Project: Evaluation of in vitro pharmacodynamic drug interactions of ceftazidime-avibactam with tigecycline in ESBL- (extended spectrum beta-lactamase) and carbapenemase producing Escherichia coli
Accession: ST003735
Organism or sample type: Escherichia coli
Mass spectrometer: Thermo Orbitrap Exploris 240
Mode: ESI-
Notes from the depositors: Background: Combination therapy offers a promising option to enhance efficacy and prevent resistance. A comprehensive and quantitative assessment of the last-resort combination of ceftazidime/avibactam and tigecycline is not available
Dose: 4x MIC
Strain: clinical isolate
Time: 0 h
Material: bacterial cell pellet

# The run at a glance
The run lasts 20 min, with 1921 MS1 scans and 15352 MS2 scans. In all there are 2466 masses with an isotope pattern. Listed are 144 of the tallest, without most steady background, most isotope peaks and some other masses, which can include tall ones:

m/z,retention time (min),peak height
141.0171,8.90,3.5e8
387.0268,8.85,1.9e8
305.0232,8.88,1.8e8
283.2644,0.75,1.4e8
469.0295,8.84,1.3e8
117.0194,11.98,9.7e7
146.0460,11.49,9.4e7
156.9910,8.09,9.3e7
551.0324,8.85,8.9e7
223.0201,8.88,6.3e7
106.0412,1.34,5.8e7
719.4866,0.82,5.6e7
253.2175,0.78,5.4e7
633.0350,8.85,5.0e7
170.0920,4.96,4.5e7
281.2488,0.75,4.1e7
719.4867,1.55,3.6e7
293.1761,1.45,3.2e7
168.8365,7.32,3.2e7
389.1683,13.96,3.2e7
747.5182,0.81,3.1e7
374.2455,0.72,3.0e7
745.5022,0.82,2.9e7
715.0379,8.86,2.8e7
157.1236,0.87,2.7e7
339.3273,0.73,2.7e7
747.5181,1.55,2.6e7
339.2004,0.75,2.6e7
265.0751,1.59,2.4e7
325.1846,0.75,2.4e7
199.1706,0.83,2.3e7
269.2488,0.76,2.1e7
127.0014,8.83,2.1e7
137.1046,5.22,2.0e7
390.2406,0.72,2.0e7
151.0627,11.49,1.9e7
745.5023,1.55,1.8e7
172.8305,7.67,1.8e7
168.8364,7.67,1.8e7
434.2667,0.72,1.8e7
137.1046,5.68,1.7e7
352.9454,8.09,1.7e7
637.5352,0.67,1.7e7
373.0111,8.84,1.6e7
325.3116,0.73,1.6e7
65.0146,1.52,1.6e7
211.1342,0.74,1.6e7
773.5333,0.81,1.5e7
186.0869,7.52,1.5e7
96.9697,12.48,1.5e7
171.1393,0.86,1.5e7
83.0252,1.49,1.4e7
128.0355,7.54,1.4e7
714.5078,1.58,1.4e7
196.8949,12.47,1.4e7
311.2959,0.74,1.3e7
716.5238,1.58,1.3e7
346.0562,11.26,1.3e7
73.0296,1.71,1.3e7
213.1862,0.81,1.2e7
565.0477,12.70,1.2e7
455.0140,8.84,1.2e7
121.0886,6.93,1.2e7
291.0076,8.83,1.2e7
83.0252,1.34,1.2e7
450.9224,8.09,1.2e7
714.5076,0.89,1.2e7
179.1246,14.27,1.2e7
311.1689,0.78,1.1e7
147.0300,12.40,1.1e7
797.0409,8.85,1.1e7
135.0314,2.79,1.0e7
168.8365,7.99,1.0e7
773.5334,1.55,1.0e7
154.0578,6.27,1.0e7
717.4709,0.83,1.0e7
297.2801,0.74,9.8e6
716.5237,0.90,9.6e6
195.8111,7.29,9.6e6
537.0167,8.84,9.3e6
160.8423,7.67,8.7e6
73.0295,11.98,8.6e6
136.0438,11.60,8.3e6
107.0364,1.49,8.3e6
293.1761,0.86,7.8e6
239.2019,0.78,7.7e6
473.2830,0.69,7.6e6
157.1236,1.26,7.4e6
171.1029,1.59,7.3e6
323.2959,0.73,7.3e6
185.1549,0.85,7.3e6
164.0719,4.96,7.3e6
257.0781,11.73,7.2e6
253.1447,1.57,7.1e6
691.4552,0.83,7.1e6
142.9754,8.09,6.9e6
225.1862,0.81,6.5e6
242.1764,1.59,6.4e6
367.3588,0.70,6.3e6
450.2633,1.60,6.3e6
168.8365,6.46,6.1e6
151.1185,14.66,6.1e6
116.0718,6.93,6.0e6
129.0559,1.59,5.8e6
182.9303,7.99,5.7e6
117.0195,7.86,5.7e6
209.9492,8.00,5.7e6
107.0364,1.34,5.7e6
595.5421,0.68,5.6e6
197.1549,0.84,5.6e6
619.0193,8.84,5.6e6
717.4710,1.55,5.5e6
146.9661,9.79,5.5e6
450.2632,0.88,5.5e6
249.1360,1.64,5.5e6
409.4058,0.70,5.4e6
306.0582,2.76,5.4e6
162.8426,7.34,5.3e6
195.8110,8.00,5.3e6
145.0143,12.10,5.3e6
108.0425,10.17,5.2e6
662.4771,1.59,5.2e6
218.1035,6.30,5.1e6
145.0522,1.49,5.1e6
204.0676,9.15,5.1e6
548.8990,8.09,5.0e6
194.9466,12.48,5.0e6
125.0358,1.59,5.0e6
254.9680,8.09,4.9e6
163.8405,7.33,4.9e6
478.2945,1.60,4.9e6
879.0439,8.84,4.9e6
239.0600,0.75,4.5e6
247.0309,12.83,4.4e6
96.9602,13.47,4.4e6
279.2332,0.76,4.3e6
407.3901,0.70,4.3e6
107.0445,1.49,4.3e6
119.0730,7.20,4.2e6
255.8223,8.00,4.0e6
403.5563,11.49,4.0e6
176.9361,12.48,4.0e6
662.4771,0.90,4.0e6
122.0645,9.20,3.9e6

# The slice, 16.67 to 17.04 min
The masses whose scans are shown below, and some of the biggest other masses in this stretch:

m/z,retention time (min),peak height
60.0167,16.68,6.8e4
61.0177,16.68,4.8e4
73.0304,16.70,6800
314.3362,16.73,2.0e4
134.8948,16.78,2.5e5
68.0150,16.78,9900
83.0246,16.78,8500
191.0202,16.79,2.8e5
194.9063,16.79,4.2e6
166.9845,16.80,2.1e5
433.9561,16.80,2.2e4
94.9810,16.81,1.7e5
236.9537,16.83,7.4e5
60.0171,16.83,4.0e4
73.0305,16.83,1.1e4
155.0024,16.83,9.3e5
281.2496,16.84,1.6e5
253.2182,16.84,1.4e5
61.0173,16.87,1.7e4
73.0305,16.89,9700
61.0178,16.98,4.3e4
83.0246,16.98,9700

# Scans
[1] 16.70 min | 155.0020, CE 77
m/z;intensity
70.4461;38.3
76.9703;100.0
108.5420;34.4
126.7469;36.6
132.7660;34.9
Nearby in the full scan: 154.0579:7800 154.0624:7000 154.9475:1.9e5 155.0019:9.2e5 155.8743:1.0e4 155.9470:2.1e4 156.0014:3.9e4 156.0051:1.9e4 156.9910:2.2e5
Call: Composition C3H7O5S-; not identified further. This scan alone may not settle the call.

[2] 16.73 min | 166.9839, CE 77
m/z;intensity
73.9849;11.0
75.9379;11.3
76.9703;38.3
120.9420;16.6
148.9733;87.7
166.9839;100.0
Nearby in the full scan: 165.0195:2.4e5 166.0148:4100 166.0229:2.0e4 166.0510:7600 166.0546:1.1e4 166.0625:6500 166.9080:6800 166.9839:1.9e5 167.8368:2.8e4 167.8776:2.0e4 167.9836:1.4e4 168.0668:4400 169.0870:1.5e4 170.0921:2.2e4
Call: Reads as inorganic or metal-containing ion. (p = 0.80)

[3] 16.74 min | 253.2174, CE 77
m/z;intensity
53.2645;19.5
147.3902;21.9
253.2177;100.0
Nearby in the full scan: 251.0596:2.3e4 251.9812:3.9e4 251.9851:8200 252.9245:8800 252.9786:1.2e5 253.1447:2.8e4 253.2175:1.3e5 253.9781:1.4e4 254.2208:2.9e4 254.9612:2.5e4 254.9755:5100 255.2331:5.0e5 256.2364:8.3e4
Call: Composition C16H29O2-; not identified further. This scan alone may not settle the call. The spectrum may be mixed.

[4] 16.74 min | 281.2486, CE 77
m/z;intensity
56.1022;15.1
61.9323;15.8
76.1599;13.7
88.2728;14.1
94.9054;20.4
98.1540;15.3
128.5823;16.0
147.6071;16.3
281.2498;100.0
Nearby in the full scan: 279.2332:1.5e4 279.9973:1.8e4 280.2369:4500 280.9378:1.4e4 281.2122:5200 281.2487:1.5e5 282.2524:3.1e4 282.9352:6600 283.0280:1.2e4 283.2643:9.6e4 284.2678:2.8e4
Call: Composition C18H33O2-; not identified further. This scan alone may not settle the call. Some main peaks are unassigned, so the spectrum may be mixed.

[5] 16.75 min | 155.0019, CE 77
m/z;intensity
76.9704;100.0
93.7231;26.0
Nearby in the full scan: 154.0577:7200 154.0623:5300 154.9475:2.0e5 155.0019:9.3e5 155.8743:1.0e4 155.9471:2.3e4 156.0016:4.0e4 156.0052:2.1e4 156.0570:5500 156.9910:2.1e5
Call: Tentative composition C3H7O5S-. This scan alone may not settle the call. (p = 0.90).
Peaks:
- 76.9704 CHO2S-
Chance of each structure for C3H8O5S [M-H]-:
- methyl 2,2-dihydroxyethanesulfonate, COS(=O)(=O)CC(O)O 10%
- 2-hydroxypropan-2-yl hydrogen sulfate, CC(C)(O)OS(=O)(=O)O 3%
- other 87%

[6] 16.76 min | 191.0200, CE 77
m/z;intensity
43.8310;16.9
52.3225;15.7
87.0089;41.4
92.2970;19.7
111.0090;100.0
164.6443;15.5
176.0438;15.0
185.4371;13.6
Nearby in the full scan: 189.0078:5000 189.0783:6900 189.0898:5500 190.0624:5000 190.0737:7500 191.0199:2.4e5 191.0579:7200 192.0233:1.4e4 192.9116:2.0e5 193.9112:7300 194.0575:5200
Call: Tentatively Citric acid, O=C(O)CC(O)(CC(=O)O)C(=O)O or a related isomer (C6H8O7, [M-H]-). (p = 0.52).
Peaks:
- 87.0089 C3H3O3-
- 111.0090 C5H3O3-
Chance of each structure for C6H8O7 [M-H]-:
- Citric acid, O=C(O)CC(O)(CC(=O)O)C(=O)O 39%
- Glucaro-1,4-lactone, O=C1OC(C(O)C(=O)O)C(O)C1O 11%
- 4,5-dehydro-glucuronic acid, O=C(O)C1=C(O)C(O)C(O)C(O)O1 5%
- other 45%

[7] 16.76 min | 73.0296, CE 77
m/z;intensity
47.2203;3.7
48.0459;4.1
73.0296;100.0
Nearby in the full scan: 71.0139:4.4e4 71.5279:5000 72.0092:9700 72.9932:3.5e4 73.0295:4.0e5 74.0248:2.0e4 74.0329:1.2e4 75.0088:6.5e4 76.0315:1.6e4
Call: Tentative composition C3H5O2-. This scan alone may not settle the call.

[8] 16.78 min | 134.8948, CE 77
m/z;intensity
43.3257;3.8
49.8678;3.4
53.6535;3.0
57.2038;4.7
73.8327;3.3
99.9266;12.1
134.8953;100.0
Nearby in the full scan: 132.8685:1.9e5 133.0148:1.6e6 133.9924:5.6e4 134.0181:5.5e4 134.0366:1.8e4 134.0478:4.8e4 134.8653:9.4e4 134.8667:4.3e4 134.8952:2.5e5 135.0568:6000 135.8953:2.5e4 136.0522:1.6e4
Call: Reads as inorganic or metal-containing ion. This scan alone may not settle the call. (p = 0.78)

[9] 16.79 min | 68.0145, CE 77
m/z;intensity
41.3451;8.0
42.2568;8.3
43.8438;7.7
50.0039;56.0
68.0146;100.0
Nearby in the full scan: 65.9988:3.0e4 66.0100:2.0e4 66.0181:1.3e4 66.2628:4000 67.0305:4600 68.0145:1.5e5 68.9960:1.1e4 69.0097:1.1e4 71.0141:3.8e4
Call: C3H2NO-; most likely C3H3NO as [M-H]-. No structure assigned. This scan alone may not settle the call. (p = 0.85).
Peaks:
- 50.0039 C3N-
- 68.0146 C3H2NO- precursor

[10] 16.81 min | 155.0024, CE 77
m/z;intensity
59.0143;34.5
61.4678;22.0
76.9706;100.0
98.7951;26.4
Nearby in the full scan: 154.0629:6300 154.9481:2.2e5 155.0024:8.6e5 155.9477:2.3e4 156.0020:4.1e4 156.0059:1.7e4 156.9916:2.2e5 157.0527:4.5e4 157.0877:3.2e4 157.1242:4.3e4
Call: Tentative composition C3H7O5S-. (p = 0.72).
Peaks:
- 59.0143 C2H3O2-
- 76.9706 CHO2S-
Chance of each structure:
- LLQ, O=S(=O)(O)CC(O)CO as [M-H]- 6%
- methyl hydroxymethanesulfinate, COS(=O)CO as [M+HCOO]- 4%
- 1,2,3-trihydroxypropane-1-sulfinic acid, O=S(O)C(O)C(O)CO as [M-H]- 4%
- other 86%

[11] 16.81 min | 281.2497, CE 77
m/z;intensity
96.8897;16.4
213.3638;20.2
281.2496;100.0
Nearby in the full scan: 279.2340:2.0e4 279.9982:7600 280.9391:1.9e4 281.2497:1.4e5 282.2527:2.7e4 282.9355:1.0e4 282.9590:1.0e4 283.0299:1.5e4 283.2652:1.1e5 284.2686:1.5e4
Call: Tentative composition C18H33O2-. This scan alone may not settle the call.

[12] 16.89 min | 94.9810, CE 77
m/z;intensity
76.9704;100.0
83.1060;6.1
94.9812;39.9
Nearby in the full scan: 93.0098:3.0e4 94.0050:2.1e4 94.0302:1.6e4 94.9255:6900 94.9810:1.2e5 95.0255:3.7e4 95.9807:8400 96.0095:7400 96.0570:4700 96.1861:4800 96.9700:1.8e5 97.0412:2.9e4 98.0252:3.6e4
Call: Composition CH3O3S-; not identified further. This scan alone may not settle the call. (p = 0.90).
Peaks:
- 76.9704 CHO2S-
- 94.9812 CH3O3S- precursor
Chance of each structure for CH4O3S [M-H]-:
- Methanesulfonic acid, CS(=O)(=O)O 23%
- C=S(=O)(O)O 3%
- other 74%

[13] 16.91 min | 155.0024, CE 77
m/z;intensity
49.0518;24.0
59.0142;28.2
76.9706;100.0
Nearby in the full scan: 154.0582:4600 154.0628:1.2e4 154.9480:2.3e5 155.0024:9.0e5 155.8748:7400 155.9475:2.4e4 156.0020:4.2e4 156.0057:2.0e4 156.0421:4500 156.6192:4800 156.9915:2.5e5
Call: Tentative composition C3H7O5S-. This scan alone may not settle the call. (p = 0.89).
Peaks:
- 59.0142 C2H3O2-
- 76.9706 CHO2S-

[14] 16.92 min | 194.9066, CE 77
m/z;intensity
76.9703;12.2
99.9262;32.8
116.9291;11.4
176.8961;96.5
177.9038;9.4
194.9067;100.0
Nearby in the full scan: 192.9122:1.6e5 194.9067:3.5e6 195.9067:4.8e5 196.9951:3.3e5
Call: Reads as inorganic or metal-containing ion. (p = 0.80)

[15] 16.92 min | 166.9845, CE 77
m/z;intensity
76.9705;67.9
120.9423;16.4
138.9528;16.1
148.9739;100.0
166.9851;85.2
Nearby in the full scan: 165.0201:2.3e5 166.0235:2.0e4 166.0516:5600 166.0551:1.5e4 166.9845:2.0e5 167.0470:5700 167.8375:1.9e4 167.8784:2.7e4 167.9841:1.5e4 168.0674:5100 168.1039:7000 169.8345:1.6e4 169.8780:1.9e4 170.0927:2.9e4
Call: Reads as inorganic or metal-containing ion. (p = 0.80)

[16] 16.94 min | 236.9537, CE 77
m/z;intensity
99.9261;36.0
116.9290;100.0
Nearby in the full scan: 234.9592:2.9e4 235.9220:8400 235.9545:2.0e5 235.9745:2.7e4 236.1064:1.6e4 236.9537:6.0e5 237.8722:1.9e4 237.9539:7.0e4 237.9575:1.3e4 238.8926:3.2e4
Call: Reads as inorganic or metal-containing ion. This scan alone may not settle the call. (p = 0.78)

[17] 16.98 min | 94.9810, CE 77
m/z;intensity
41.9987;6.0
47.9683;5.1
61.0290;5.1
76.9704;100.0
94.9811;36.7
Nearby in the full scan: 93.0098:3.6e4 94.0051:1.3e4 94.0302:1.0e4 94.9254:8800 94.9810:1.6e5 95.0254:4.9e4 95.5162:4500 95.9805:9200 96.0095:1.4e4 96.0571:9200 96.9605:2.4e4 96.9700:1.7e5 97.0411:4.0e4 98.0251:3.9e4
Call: CH3O3S-; most likely CH4O3S as [M-H]-. No structure assigned. This scan alone may not settle the call. (p = 0.73).
Peaks:
- 76.9704 CHO2S-
- 94.9811 CH3O3S- precursor
Chance of each structure for CH4O3S [M-H]-:
- Methanesulfonic acid, CS(=O)(=O)O 29%
- C=S(=O)(O)O 5%
- hydroxymethanesulfinic acid, O=S(O)CO 3%
- other 63%

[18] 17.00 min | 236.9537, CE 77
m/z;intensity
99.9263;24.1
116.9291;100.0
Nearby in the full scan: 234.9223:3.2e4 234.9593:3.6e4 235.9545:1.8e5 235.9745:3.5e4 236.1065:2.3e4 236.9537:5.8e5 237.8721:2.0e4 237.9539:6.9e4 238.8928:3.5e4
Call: Reads as inorganic or metal-containing ion. This scan alone may not settle the call. (p = 0.77)

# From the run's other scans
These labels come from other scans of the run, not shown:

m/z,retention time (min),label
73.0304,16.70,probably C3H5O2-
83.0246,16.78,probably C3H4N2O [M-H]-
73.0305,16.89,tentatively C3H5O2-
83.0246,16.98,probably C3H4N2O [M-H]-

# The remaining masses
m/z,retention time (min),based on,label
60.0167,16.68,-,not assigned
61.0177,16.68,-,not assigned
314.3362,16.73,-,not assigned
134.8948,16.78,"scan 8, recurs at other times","probably an inorganic or metal-containing ion (perhaps background, or a peak's tail)"
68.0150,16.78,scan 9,probably C3H3NO [M-H]-
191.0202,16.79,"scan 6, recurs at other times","tentatively Citric acid or an isomer, C6H8O7 [M-H]- (perhaps background, or a peak's tail)"
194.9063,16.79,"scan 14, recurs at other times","probably an inorganic or metal-containing ion (perhaps background, or a peak's tail)"
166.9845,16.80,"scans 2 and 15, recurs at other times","probably an inorganic or metal-containing ion (perhaps background, or a peak's tail)"
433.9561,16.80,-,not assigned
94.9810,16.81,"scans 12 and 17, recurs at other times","probably CH4O3S [M-H]- (perhaps background, or a peak's tail)"
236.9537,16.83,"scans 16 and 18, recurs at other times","probably an inorganic or metal-containing ion (perhaps background, or a peak's tail)"
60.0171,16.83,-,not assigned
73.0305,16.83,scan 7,tentatively C3H5O2-
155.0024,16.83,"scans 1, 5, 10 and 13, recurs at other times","probably C3H7O5S- (perhaps background, or a peak's tail)"
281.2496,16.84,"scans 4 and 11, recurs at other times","probably C18H33O2- (the spectrum may be mixed) (perhaps background, or a peak's tail)"
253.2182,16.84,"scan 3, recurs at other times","probably C16H29O2- (the spectrum may be mixed) (perhaps background, or a peak's tail)"
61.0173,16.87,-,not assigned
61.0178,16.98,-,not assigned